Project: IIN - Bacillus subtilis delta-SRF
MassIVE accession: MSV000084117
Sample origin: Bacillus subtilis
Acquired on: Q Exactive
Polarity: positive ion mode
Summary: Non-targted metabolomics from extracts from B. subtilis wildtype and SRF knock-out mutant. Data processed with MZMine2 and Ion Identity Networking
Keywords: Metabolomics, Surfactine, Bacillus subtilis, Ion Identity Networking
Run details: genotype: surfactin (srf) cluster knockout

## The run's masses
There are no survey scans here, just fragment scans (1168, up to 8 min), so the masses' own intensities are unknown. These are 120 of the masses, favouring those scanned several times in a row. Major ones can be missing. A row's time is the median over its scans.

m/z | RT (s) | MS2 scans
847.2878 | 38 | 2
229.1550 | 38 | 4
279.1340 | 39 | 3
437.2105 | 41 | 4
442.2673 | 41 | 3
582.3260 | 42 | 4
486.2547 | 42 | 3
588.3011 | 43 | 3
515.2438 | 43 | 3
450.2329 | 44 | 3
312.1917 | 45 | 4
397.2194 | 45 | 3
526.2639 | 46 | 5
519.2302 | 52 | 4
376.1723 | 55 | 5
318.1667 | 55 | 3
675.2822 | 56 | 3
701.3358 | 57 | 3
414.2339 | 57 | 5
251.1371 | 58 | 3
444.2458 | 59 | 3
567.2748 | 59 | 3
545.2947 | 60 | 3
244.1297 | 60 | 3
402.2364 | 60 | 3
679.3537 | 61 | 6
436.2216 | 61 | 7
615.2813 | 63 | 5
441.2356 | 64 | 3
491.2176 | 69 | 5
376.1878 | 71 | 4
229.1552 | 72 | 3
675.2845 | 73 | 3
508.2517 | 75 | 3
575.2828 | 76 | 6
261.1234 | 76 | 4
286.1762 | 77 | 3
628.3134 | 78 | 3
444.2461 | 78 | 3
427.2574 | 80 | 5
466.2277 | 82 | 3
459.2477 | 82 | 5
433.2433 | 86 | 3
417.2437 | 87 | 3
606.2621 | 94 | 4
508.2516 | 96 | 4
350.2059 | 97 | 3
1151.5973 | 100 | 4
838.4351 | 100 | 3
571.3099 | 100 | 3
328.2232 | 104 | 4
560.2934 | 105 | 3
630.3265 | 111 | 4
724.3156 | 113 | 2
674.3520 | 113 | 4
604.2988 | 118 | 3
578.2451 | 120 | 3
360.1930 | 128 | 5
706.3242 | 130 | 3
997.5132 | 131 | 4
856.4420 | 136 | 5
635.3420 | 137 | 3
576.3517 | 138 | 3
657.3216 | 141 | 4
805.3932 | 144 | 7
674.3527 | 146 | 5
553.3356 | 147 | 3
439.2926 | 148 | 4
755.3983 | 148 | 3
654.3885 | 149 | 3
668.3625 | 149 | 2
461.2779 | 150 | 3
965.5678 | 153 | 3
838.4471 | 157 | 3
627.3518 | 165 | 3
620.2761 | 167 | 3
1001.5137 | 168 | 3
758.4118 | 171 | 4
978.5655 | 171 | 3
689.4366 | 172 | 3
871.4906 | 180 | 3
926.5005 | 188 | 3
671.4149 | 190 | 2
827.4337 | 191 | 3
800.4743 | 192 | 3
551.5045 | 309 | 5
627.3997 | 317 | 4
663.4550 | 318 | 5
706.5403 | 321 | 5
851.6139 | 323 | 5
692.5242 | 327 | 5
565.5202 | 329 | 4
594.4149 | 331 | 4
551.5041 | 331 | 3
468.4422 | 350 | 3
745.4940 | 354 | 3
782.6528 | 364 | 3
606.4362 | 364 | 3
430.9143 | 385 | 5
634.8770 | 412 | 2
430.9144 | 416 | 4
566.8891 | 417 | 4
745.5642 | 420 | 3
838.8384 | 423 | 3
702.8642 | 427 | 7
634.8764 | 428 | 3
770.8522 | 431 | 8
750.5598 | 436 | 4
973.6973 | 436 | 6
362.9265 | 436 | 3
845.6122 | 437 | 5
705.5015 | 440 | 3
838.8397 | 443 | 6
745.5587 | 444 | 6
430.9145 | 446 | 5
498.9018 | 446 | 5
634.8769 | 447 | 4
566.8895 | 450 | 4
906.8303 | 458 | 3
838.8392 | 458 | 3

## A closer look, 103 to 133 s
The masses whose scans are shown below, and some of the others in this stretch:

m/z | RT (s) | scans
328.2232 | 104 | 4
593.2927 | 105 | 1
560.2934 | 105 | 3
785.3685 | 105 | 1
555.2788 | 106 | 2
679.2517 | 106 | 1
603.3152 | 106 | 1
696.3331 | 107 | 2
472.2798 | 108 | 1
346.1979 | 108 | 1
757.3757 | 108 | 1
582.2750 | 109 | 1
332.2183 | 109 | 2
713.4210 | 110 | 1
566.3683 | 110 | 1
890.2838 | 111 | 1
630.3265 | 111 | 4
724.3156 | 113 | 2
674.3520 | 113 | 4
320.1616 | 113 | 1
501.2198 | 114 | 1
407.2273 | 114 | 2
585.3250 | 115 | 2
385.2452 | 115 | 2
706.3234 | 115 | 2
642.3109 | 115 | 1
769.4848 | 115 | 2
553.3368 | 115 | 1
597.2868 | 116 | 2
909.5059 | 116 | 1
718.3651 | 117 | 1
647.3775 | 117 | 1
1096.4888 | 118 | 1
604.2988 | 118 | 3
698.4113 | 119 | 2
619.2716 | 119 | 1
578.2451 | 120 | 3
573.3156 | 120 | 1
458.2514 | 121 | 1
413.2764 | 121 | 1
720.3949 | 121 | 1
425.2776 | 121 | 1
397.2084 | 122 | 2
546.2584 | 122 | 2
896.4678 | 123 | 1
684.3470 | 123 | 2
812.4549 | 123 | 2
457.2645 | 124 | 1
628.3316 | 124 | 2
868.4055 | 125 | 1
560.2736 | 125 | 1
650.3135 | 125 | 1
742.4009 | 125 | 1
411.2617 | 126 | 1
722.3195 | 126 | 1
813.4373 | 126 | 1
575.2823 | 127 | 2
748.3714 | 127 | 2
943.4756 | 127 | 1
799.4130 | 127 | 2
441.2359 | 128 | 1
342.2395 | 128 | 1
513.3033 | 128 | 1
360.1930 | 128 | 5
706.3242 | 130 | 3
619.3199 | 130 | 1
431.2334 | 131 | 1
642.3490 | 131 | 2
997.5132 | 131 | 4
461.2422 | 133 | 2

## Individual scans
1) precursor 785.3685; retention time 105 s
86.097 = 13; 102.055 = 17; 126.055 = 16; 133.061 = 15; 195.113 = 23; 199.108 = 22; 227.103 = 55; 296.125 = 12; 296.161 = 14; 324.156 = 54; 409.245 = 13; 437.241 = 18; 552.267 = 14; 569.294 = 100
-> Ion C33H53N8O14+, likely [M+H]+ of C33H52N8O14; structure open.
Peaks: 86.097 C5H12N+; 102.055 C4H8NO2+; 126.055 C6H8NO2+; 133.061 C4H9N2O3+; 195.113 C10H15N2O2+; 199.108 C9H15N2O3+; 227.103 C10H15N2O4+; 296.125 C13H18N3O5+; 296.161 C14H22N3O4+; 324.156 C15H22N3O5+

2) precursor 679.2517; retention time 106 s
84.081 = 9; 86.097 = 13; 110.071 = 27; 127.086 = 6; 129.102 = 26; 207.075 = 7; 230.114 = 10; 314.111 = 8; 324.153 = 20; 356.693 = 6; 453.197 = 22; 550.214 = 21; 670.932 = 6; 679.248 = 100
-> Small ions: 129.102 C6H13N2O+, 110.071 C5H8N3+, 86.097 C5H12N+, 84.081 C5H10N+.

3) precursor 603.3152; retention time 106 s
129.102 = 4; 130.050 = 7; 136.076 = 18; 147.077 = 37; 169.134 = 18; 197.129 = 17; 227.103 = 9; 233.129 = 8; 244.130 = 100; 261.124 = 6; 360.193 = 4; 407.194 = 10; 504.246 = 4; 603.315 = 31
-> Likely CC(C)C(N)C(=O)N1CCCC1C(=O)NC(Cc1ccc(O)cc1)C(=O)N1CCCC1C(=O)NC(CCC(N)=O)C(=O)O or a close isomer (C29H42N6O8, [M+H]+).
Peaks: 130.050 C5H8NO3+; 136.076 C8H10NO+; 147.077 C5H11N2O3+; 169.134 C9H17N2O+; 197.129 C10H17N2O2+; 227.103 C10H15N2O4+; 233.129 C13H17N2O2+; 244.130 C10H18N3O4+; 261.124 C14H17N2O3+; 407.194 C19H27N4O6+; 603.315 precursor

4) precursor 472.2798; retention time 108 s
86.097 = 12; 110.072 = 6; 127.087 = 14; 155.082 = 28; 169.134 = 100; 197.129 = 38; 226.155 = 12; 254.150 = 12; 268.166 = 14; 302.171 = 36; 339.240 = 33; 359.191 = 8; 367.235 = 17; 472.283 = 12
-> Small ions: 169.134 C9H17N2O+, 155.082 C7H11N2O2+, 127.087 C6H11N2O+, 110.072 C5H8N3+, 86.097 C5H12N+.

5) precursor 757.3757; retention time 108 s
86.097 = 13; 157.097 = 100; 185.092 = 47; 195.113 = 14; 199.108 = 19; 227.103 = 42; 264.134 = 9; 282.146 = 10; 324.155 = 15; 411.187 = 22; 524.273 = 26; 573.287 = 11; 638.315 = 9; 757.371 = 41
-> Ion C32H53N8O13+, likely [M+H]+ of C32H52N8O13; structure open.
Peaks: 86.097 C5H12N+; 157.097 C7H13N2O2+; 185.092 C8H13N2O3+; 195.113 C10H15N2O2+; 199.108 C9H15N2O3+; 227.103 C10H15N2O4+; 264.134 C13H18N3O3+; 324.155 C15H22N3O5+; 638.315 C28H44N7O10+; 757.371 precursor

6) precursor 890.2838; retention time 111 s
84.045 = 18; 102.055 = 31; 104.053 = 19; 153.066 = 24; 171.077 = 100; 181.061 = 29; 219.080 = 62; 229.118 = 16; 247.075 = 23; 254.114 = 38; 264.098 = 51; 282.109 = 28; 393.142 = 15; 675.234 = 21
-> Small ions: 171.077 C7H11N2O3+, 153.066 C7H9N2O2+, 102.055 C4H8NO2+, 84.045 C4H6NO+.

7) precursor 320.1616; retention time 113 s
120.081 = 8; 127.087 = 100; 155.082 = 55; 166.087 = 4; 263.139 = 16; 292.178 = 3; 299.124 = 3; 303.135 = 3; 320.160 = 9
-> Likely Gly-Pro-Phe, NCC(=O)N1CCCC1C(=O)NC(Cc1ccccc1)C(=O)O or a close isomer (C16H21N3O4, [M+H]+).
Peaks: 120.081 C8H10N+; 127.087 C6H11N2O+; 155.082 C7H11N2O2+; 263.139 C14H19N2O3+; 320.160 precursor

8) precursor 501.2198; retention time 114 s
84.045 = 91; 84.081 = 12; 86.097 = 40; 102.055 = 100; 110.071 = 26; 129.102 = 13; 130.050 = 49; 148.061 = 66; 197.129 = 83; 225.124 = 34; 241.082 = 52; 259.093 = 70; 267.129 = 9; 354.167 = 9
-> Ion C21H33N4O10+, likely [M+H]+ of C21H32N4O10; structure open.
Peaks: 84.045 C4H6NO+; 84.081 C5H10N+; 86.097 C5H12N+; 102.055 C4H8NO2+; 110.071 C5H8N3+; 129.102 C6H13N2O+; 130.050 C5H8NO3+; 148.061 C5H10NO4+; 197.129 C10H17N2O2+; 225.124 C11H17N2O3+; 241.082 C10H13N2O5+; 259.093 C10H15N2O6+; 354.167 C16H24N3O6+
Ranked candidates for C21H32N4O10 [M+H]+: CC(C)CC(NC(=O)C1CCC(=O)N1)C(=O)NC(CCC(=O)O)C(=O)NC(CCC(=O)O)C(=O)O (in silico): 13%; CCC(C)C(NC(=O)C1CCC(=O)N1)C(=O)NC(CCC(=O)O)C(=O)NC(CCC(=O)O)C(=O)O (in silico): 5%; other: 82%

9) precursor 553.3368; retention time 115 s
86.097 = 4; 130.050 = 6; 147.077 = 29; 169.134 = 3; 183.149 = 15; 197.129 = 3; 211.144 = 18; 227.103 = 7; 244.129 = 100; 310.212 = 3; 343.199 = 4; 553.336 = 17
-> Tentatively CC(C)CC(N)C(=O)N1CCCC1C(=O)NC(C(=O)N1CCCC1C(=O)NC(CCC(N)=O)C(=O)O)C(C)C or a related isomer (C26H44N6O7, [M+H]+).
Peaks: 86.097 C5H12N+; 130.050 C5H8NO3+; 147.077 C5H11N2O3+; 183.149 C10H19N2O+; 211.144 C11H19N2O2+; 227.103 C10H15N2O4+; 244.129 C10H18N3O4+; 343.199 C15H27N4O5+; 553.336 precursor

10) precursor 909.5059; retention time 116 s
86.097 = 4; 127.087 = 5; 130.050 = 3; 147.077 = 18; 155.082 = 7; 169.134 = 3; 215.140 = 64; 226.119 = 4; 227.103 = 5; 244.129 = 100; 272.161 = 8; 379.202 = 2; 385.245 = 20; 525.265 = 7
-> Small ions: 155.082 C7H11N2O2+, 147.077 C5H11N2O3+, 127.087 C6H11N2O+.

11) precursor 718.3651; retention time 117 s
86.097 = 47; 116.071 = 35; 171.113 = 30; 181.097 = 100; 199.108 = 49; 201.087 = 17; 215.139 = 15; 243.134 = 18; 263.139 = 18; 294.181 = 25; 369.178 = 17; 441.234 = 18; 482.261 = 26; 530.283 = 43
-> Ion C30H52N7O13+, likely [M+H]+ of C30H51N7O13; structure open.
Peaks: 86.097 C5H12N+; 116.071 C5H10NO2+; 171.113 C8H15N2O2+; 181.097 C9H13N2O2+; 199.108 C9H15N2O3+; 201.087 C8H13N2O4+; 215.139 C10H19N2O3+; 243.134 C11H19N2O4+; 263.139 C14H19N2O3+; 294.181 C15H24N3O3+; 369.178 C16H25N4O6+

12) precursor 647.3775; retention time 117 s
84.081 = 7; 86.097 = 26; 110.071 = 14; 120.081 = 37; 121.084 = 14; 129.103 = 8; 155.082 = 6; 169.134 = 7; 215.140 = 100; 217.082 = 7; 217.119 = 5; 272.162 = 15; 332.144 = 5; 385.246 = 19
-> Ion formula probably C32H51N6O8+.
Peaks: 84.081 C5H10N+; 86.097 C5H12N+; 110.071 C5H8N3+; 120.081 C8H10N+; 129.103 C6H13N2O+; 155.082 C7H11N2O2+; 169.134 C9H17N2O+; 215.140 C10H19N2O3+; 217.082 C8H13N2O5+; 217.119 C9H17N2O4+; 272.162 C12H22N3O4+; 332.144 C25H18N+; 385.246 C18H33N4O5+

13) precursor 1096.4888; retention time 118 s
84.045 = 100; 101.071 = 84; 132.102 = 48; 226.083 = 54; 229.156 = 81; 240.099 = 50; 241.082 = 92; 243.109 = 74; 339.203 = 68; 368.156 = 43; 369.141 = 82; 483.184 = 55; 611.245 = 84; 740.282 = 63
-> Small ions: 132.102 C6H14NO2+, 101.071 C4H9N2O+, 84.045 C4H6NO+.

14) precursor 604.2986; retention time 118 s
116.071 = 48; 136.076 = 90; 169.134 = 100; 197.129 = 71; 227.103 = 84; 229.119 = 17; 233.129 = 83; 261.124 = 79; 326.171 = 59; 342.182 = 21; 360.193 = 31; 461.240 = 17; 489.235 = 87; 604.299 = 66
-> Likely beta-casochemotide-1, CC(C)C(NC(=O)C1CCCN1C(=O)C(N)Cc1ccc(O)cc1)C(=O)NC(CCC(=O)O)C(=O)N1CCCC1C(=O)O or a close isomer (C29H41N5O9, [M+H]+).
Peaks: 116.071 C5H10NO2+; 136.076 C8H10NO+; 169.134 C9H17N2O+; 197.129 C10H17N2O2+; 227.103 C10H15N2O4+; 229.119 C10H17N2O4+; 233.129 C13H17N2O2+; 261.124 C14H17N2O3+; 326.171 C15H24N3O5+; 342.182 C19H24N3O3+; 360.193 C19H26N3O4+; 461.240 C23H33N4O6+; 489.235 C24H33N4O7+; 604.299 precursor

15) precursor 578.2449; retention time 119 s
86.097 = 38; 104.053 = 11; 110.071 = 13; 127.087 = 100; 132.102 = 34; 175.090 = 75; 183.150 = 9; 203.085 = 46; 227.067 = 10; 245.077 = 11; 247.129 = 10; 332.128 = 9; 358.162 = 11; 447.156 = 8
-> Small ions: 132.102 C6H14NO2+, 127.087 C6H11N2O+, 110.071 C5H8N3+, 86.097 C5H12N+.

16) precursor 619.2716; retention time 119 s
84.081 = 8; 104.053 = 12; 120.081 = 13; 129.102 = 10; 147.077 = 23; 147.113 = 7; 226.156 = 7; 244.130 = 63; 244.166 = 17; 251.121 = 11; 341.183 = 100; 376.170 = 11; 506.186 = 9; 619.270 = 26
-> Ion C26H40N6NaO10+, likely [M+Na]+ of C26H40N6O10; structure open. Another ion of the same compound would help confirm this.
Peaks: 84.081 C5H10N+; 120.081 C8H10N+; 129.102 C6H13N2O+; 147.077 C5H11N2O3+; 147.113 C6H15N2O2+; 226.156 C11H20N3O2+; 244.130 C10H18N3O4+; 244.166 C11H22N3O3+; 341.183 C15H25N4O5+; 376.170 C13H27N3NaO8+; 506.186 C20H29N5NaO9+; 619.270 precursor

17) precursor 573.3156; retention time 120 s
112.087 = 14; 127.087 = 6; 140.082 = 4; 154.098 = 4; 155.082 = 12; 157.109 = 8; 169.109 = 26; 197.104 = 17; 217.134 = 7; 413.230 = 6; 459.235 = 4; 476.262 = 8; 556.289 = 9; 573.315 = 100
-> Tentatively NC(N)=NCCCC(N)C(=O)NCC(=O)N1CCCC1C(=O)NC(Cc1ccccc1)C(=O)N1CCCC1C(=O)O or a related isomer (C27H40N8O6, [M+H]+).
Peaks: 112.087 C5H10N3+; 127.087 C6H11N2O+; 140.082 C6H10N3O+; 154.098 C7H12N3O+; 155.082 C7H11N2O2+; 157.109 C6H13N4O+; 169.109 C7H13N4O+; 197.104 C8H13N4O2+; 217.134 C13H17N2O+; 413.230 C21H29N6O3+; 459.235 C22H31N6O5+; 476.262 C22H34N7O5+; 556.289 C27H38N7O6+; 573.315 precursor
Ranked candidates for C27H40N8O6 [M+H]+: NC(N)=NCCCC(N)C(=O)NCC(=O)N1CCCC1C(=O)NC(Cc1ccccc1)C(=O)N1CCCC1C(=O)O: 14%; other: 86%

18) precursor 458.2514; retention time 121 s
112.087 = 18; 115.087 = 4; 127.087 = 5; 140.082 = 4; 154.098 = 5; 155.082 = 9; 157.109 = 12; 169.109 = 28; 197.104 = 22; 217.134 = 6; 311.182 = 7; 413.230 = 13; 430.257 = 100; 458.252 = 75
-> Ion C22H32N7O4+, likely [M+H]+ of C22H31N7O4; structure open.
Peaks: 112.087 C5H10N3+; 127.087 C6H11N2O+; 140.082 C6H10N3O+; 154.098 C7H12N3O+; 155.082 C7H11N2O2+; 157.109 C6H13N4O+; 169.109 C7H13N4O+; 197.104 C8H13N4O2+; 217.134 C13H17N2O+; 311.182 C13H23N6O3+; 413.230 C21H29N6O3+; 430.257 C21H32N7O3+; 458.252 precursor

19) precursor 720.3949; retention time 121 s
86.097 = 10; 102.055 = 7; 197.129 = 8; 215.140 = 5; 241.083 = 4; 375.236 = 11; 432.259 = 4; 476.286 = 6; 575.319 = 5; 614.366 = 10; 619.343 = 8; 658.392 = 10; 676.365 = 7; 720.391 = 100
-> Small ions: 102.055 C4H8NO2+, 86.097 C5H12N+.

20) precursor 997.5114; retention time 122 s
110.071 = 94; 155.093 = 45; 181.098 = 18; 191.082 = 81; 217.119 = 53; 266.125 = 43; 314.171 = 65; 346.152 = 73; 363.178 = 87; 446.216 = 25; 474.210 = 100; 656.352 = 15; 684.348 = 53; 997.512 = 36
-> Ion C46H69N12O13+, likely [M+H]+ of C46H68N12O13; structure open.
Peaks: 110.071 C5H8N3+; 155.093 C6H11N4O+; 181.098 C9H13N2O2+; 191.082 C10H11N2O2+; 217.119 C9H17N2O4+; 314.171 C14H24N3O5+; 446.216 C20H28N7O5+; 997.512 precursor

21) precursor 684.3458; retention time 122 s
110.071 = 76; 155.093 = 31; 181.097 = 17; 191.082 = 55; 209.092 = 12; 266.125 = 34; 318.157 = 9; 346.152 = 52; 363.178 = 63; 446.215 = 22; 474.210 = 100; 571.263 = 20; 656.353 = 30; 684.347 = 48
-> Ion formula probably C32H46N9O8+.
Peaks: 110.071 C5H8N3+; 155.093 C6H11N4O+; 181.097 C9H13N2O2+; 191.082 C10H11N2O2+; 209.092 C10H13N2O3+; 318.157 C15H20N5O3+; 446.215 C20H28N7O5+; 474.210 C21H28N7O6+; 571.263 C26H35N8O7+; 656.353 C31H46N9O7+; 684.347 precursor

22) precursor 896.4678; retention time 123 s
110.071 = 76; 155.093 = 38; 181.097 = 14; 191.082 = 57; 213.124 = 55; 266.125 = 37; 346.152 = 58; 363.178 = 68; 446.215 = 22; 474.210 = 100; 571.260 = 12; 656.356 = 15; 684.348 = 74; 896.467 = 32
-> Small ions: 155.093 C6H11N4O+, 110.071 C5H8N3+.

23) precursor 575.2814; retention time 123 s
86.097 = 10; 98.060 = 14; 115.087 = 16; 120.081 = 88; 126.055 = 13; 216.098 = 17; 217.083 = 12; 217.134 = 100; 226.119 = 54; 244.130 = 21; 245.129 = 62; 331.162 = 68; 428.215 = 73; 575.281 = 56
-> Likely NC(=O)CCC(NC(=O)C1CCCN1C(=O)C1CCCN1C(=O)C(N)Cc1ccccc1)C(=O)NC(CO)C(=O)O or a close isomer (C27H38N6O8, [M+H]+).
Peaks: 86.097 C5H12N+; 98.060 C5H8NO+; 115.087 C5H11N2O+; 120.081 C8H10N+; 126.055 C6H8NO2+; 216.098 C8H14N3O4+; 217.134 C13H17N2O+; 226.119 C10H16N3O3+; 244.130 C10H18N3O4+; 245.129 C14H17N2O2+; 331.162 C13H23N4O6+; 428.215 C18H30N5O7+; 575.281 precursor

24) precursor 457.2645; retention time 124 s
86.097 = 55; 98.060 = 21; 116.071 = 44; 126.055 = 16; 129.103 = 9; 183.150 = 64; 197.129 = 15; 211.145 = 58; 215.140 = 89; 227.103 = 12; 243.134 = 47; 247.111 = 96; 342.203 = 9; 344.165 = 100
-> Small ions: 129.103 C6H13N2O+, 126.055 C6H8NO2+, 116.071 C5H10NO2+, 98.060 C5H8NO+, 86.097 C5H12N+.

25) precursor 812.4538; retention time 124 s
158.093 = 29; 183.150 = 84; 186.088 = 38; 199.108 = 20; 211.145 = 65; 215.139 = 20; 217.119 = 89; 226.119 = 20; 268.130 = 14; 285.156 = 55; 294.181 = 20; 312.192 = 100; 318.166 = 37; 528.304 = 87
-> Ion formula probably C36H62N9O12+.
Peaks: 158.093 C6H12N3O2+; 183.150 C10H19N2O+; 186.088 C7H12N3O3+; 199.108 C9H15N2O3+; 211.145 C11H19N2O2+; 215.139 C10H19N2O3+; 217.119 C9H17N2O4+; 226.119 C10H16N3O3+; 294.181 C15H24N3O3+; 312.192 C15H26N3O4+; 318.166 C13H24N3O6+

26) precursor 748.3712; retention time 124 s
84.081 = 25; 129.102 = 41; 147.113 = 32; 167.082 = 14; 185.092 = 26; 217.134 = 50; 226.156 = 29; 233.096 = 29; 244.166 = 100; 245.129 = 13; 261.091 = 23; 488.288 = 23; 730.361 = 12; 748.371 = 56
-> Likely CSCCC(NC(=O)C(N)CCC(=O)O)C(=O)N1CCCC1C(=O)NC(Cc1ccccc1)C(=O)N1CCCC1C(=O)NC(CCCCN)C(=O)O or a close isomer (C35H53N7O9S, [M+H]+).
Peaks: 84.081 C5H10N+; 129.102 C6H13N2O+; 147.113 C6H15N2O2+; 167.082 C8H11N2O2+; 185.092 C8H13N2O3+; 217.134 C13H17N2O+; 226.156 C11H20N3O2+; 244.166 C11H22N3O3+; 245.129 C14H17N2O2+; 730.361 C35H52N7O8S+; 748.371 precursor

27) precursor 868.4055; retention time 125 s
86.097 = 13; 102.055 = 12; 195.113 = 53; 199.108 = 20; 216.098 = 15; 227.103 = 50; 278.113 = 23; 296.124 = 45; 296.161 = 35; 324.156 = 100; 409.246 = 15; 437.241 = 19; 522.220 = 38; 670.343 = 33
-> Ion C37H58N9O15+, likely [M+H]+ of C37H57N9O15; structure open.
Peaks: 86.097 C5H12N+; 102.055 C4H8NO2+; 195.113 C10H15N2O2+; 199.108 C9H15N2O3+; 216.098 C8H14N3O4+; 227.103 C10H15N2O4+; 278.113 C13H16N3O4+; 296.124 C13H18N3O5+; 296.161 C14H22N3O4+; 324.156 C15H22N3O5+

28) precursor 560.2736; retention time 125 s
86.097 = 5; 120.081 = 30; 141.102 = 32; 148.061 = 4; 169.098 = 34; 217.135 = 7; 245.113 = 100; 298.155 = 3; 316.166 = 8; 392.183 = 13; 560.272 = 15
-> Likely CC(N)C(=O)N1CCCC1C(=O)NC(Cc1ccccc1)C(=O)N1CCCC1C(=O)NC(CCC(=O)O)C(=O)O or a close isomer (C27H37N5O8, [M+H]+).
Peaks: 86.097 C5H12N+; 120.081 C8H10N+; 141.102 C7H13N2O+; 169.098 C8H13N2O2+; 245.113 C10H17N2O5+; 316.166 C17H22N3O3+; 392.183 C19H26N3O6+; 560.272 precursor

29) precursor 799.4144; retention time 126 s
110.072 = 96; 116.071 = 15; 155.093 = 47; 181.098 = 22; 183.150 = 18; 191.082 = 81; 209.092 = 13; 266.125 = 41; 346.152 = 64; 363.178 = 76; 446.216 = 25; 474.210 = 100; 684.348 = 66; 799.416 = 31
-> Small ions: 155.093 C6H11N4O+, 116.071 C5H10NO2+, 110.072 C5H8N3+.

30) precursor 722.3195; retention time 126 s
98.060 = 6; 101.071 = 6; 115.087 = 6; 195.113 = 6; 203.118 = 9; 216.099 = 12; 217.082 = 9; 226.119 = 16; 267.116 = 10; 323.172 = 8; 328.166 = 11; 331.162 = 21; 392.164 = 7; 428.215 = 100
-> Ion formula probably C32H48N7O10S+.
Peaks: 98.060 C5H8NO+; 101.071 C4H9N2O+; 115.087 C5H11N2O+; 195.113 C10H15N2O2+; 203.118 C12H15N2O+; 217.082 C8H13N2O5+; 226.119 C10H16N3O3+; 331.162 C13H23N4O6+; 428.215 C18H30N5O7+
Ranked candidates for C32H47N7O10S [M+H]+: CS(=O)CCC(N)C(=O)NC(Cc1ccccc1)C(=O)N1CCCC1C(=O)N1CCCC1C(=O)NC(CCC(N)=O)C(=O)NC(CO)C(=O)O (in silico): 10%; other: 90%

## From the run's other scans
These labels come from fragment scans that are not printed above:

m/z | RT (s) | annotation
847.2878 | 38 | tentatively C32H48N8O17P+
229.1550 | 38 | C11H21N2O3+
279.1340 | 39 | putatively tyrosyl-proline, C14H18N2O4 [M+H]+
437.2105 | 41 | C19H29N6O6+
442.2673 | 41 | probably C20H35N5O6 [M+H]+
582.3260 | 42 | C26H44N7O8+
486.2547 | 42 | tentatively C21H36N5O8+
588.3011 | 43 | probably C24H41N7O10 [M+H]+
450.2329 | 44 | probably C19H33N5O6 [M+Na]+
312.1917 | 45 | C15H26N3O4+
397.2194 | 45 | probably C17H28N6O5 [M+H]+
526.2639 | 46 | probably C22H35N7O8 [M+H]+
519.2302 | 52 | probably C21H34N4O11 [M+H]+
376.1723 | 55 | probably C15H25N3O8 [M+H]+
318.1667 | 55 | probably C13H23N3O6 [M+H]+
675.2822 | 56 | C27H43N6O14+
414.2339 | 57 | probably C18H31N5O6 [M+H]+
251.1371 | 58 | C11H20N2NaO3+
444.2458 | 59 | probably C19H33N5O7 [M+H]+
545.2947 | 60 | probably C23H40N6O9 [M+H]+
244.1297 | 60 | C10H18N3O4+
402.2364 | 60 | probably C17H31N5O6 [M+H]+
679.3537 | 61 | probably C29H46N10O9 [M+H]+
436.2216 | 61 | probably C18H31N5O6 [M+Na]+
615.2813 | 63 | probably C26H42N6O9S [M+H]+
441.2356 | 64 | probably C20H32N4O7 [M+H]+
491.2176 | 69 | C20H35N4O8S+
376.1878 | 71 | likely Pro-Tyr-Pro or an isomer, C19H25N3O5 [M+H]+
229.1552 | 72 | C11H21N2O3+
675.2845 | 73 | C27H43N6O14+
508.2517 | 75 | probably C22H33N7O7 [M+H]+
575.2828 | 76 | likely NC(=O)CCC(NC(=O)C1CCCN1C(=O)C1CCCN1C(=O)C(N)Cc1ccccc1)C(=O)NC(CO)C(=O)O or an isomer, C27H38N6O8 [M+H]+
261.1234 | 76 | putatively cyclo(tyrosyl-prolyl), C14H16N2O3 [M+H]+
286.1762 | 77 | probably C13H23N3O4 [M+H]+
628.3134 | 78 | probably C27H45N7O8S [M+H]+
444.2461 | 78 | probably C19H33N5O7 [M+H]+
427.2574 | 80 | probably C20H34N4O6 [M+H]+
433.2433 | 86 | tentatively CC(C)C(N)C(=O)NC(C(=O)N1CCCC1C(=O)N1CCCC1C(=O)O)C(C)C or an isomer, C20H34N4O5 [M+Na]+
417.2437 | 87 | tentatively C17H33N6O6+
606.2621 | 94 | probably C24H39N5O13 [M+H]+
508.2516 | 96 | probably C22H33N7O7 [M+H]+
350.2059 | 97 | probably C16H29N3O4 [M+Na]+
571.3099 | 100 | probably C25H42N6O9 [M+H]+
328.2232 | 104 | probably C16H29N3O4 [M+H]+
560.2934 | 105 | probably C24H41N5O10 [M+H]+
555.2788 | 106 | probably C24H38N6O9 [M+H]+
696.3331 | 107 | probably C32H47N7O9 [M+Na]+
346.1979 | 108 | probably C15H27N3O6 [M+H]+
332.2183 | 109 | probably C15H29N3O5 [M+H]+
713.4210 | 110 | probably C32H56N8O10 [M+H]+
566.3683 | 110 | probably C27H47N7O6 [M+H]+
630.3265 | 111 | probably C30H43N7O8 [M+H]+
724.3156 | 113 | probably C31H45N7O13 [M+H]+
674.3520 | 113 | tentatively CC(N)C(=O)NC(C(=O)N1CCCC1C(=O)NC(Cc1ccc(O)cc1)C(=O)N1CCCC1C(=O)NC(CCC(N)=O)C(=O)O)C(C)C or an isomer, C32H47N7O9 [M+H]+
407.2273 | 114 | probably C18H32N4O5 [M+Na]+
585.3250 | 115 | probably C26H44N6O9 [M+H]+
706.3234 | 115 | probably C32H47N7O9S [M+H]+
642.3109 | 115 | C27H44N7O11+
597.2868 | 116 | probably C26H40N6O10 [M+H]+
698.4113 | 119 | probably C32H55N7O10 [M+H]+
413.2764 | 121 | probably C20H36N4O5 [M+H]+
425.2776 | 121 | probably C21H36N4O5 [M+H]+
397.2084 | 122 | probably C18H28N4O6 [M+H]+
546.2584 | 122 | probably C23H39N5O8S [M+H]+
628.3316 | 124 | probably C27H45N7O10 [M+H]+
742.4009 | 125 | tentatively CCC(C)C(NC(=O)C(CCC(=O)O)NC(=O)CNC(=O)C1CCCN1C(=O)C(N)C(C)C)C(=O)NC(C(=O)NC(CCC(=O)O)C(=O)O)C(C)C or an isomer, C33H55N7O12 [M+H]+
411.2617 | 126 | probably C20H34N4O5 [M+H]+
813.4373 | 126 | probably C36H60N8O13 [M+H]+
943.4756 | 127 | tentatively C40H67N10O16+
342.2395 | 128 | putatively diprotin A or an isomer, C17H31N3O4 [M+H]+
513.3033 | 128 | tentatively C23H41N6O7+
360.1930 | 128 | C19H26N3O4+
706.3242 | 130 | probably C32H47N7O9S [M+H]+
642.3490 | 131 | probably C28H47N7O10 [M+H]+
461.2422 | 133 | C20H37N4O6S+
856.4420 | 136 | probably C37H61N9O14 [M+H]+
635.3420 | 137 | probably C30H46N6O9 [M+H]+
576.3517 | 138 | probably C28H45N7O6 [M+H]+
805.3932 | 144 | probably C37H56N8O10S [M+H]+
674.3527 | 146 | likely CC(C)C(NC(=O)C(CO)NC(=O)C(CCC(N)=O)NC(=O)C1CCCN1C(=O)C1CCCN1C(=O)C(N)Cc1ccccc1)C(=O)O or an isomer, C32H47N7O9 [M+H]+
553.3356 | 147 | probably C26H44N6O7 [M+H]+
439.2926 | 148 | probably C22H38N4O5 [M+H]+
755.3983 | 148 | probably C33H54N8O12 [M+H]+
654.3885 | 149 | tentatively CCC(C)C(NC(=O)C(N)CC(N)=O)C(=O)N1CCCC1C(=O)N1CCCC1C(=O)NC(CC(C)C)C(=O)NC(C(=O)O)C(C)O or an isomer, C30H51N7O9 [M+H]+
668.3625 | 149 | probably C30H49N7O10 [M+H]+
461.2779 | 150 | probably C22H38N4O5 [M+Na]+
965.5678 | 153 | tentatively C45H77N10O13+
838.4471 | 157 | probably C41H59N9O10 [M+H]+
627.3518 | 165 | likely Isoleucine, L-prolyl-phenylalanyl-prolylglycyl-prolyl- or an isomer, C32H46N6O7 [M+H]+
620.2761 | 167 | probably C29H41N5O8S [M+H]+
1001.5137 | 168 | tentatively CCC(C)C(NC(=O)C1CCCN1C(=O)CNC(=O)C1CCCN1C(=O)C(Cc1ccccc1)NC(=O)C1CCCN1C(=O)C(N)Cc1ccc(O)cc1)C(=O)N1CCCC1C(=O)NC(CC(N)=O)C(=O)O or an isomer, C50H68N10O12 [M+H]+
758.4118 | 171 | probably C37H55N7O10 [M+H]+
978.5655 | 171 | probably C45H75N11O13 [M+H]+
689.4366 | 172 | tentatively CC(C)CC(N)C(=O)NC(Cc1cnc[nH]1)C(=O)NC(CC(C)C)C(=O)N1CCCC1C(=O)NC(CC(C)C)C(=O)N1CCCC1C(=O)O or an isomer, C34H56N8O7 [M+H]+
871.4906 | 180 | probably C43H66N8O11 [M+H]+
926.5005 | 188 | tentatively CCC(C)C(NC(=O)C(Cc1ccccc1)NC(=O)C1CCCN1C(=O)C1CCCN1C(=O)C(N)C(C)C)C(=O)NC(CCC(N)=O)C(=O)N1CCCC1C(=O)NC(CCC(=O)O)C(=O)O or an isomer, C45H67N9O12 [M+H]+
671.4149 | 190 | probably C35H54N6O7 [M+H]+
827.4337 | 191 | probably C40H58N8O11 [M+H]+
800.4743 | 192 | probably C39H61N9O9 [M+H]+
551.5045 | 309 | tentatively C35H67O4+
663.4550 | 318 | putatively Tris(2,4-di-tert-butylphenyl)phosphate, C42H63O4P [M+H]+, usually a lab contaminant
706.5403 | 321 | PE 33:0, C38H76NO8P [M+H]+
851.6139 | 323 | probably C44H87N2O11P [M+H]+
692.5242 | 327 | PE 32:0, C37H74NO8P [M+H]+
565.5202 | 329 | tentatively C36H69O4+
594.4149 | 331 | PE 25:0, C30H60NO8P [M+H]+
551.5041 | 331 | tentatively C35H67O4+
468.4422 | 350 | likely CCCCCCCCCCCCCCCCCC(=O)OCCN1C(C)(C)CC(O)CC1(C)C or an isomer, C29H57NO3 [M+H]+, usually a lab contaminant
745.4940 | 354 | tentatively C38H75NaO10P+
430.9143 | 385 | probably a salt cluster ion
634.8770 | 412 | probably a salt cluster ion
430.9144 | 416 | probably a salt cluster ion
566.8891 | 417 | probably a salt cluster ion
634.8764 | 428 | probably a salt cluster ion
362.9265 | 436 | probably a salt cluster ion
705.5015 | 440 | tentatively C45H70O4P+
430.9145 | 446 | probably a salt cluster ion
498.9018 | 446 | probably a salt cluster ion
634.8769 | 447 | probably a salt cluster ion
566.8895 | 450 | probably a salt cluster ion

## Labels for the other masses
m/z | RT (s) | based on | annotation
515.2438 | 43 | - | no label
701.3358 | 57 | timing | probably [M+Na]+ of the molecule that gives 679.3537 (C29H46N10O9)
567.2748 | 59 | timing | probably [M+Na]+ of the molecule that gives 545.2947 (C23H40N6O9)
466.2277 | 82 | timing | probably [M+Na]+ of the molecule that gives 444.2461 (C19H33N5O7)
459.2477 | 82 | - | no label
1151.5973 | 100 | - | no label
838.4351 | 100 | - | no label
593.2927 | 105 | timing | probably [M+Na]+ of the molecule that gives 571.3099 (C25H42N6O9)
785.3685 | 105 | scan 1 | probably C33H52N8O14 [M+H]+
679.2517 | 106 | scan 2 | no label
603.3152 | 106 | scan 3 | likely CC(C)C(N)C(=O)N1CCCC1C(=O)NC(Cc1ccc(O)cc1)C(=O)N1CCCC1C(=O)NC(CCC(N)=O)C(=O)O or an isomer, C29H42N6O8 [M+H]+
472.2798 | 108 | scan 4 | no label
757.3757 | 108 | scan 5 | probably C32H52N8O13 [M+H]+
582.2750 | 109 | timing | probably [M+Na]+ of the molecule that gives 560.2934 (C24H41N5O10)
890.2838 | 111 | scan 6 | no label
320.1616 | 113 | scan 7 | likely Gly-Pro-Phe or an isomer, C16H21N3O4 [M+H]+
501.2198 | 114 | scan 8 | probably C21H32N4O10 [M+H]+
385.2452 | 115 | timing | probably [M+H]+ of the molecule that gives 407.2273 (C18H32N4O5)
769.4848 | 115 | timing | probably [2M+H]+ of the molecule that gives 407.2273 (C18H32N4O5)
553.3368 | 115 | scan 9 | tentatively CC(C)CC(N)C(=O)N1CCCC1C(=O)NC(C(=O)N1CCCC1C(=O)NC(CCC(N)=O)C(=O)O)C(C)C or an isomer, C26H44N6O7 [M+H]+
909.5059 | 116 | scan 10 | no label
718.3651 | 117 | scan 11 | probably C30H51N7O13 [M+H]+
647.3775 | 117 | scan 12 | tentatively C32H51N6O8+
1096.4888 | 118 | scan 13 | no label
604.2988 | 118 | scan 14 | likely beta-casochemotide-1 or an isomer, C29H41N5O9 [M+H]+
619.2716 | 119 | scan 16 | probably C26H40N6O10 [M+Na]+
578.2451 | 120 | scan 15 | no label
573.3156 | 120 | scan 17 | tentatively NC(N)=NCCCC(N)C(=O)NCC(=O)N1CCCC1C(=O)NC(Cc1ccccc1)C(=O)N1CCCC1C(=O)O or an isomer, C27H40N8O6 [M+H]+
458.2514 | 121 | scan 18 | probably C22H31N7O4 [M+H]+
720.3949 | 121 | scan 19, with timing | probably [M+Na]+ of the molecule that gives 698.4113 (C32H55N7O10)
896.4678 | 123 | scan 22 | no label
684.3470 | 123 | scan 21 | tentatively C32H46N9O8+
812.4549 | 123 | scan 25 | tentatively C36H62N9O12+
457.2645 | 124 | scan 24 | no label
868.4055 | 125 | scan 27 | probably C37H57N9O15 [M+H]+
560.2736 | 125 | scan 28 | likely CC(N)C(=O)N1CCCC1C(=O)NC(Cc1ccccc1)C(=O)N1CCCC1C(=O)NC(CCC(=O)O)C(=O)O or an isomer, C27H37N5O8 [M+H]+
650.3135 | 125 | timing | probably [M+Na]+ of the molecule that gives 628.3316 (C27H45N7O10)
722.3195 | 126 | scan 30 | tentatively C32H48N7O10S+
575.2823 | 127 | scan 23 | likely NC(=O)CCC(NC(=O)C1CCCN1C(=O)C1CCCN1C(=O)C(N)Cc1ccccc1)C(=O)NC(CO)C(=O)O or an isomer, C27H38N6O8 [M+H]+
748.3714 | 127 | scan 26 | likely CSCCC(NC(=O)C(N)CCC(=O)O)C(=O)N1CCCC1C(=O)NC(Cc1ccccc1)C(=O)N1CCCC1C(=O)NC(CCCCN)C(=O)O or an isomer, C35H53N7O9S [M+H]+
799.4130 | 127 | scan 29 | no label
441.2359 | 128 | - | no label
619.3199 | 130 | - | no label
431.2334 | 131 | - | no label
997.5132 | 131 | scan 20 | probably C46H68N12O13 [M+H]+
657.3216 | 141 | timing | probably [M+Na]+ of the molecule that gives 635.3420 (C30H46N6O9)
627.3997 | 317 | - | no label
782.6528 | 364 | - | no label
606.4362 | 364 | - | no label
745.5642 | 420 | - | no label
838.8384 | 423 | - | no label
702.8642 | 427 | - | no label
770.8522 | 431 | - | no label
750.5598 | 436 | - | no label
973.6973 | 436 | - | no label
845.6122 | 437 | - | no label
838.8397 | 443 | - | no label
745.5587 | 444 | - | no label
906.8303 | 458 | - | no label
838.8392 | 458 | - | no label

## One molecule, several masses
- At 60 s, 2 masses probably come from one molecule, C23H40N6O9: 545.2947 [M+H]+ and 567.2748 [M+Na]+.
- At 61 s, 2 masses probably come from one molecule, C29H46N10O9: 679.3537 [M+H]+ and 701.3358 [M+Na]+.
- At 78 s, 2 masses probably come from one molecule, C19H33N5O7: 444.2461 [M+H]+ and 466.2277 [M+Na]+.
- At 100 s, 2 masses probably come from one molecule, C25H42N6O9: 571.3099 [M+H]+ and 593.2927 [M+Na]+.
- At 105 s, 2 masses probably come from one molecule, C24H41N5O10: 560.2934 [M+H]+ and 582.2750 [M+Na]+.
- At 114 s, 3 masses probably come from one molecule, C18H32N4O5: 407.2273 [M+Na]+, 385.2452 [M+H]+ and 769.4848 [2M+H]+.
- At 119 s, 2 masses probably come from one molecule, C32H55N7O10: 698.4113 [M+H]+ and 720.3949 [M+Na]+.
- At 124 s, 2 masses probably come from one molecule, C27H45N7O10: 628.3316 [M+H]+ and 650.3135 [M+Na]+.
- At 137 s, 2 masses probably come from one molecule, C30H46N6O9: 635.3420 [M+H]+ and 657.3216 [M+Na]+.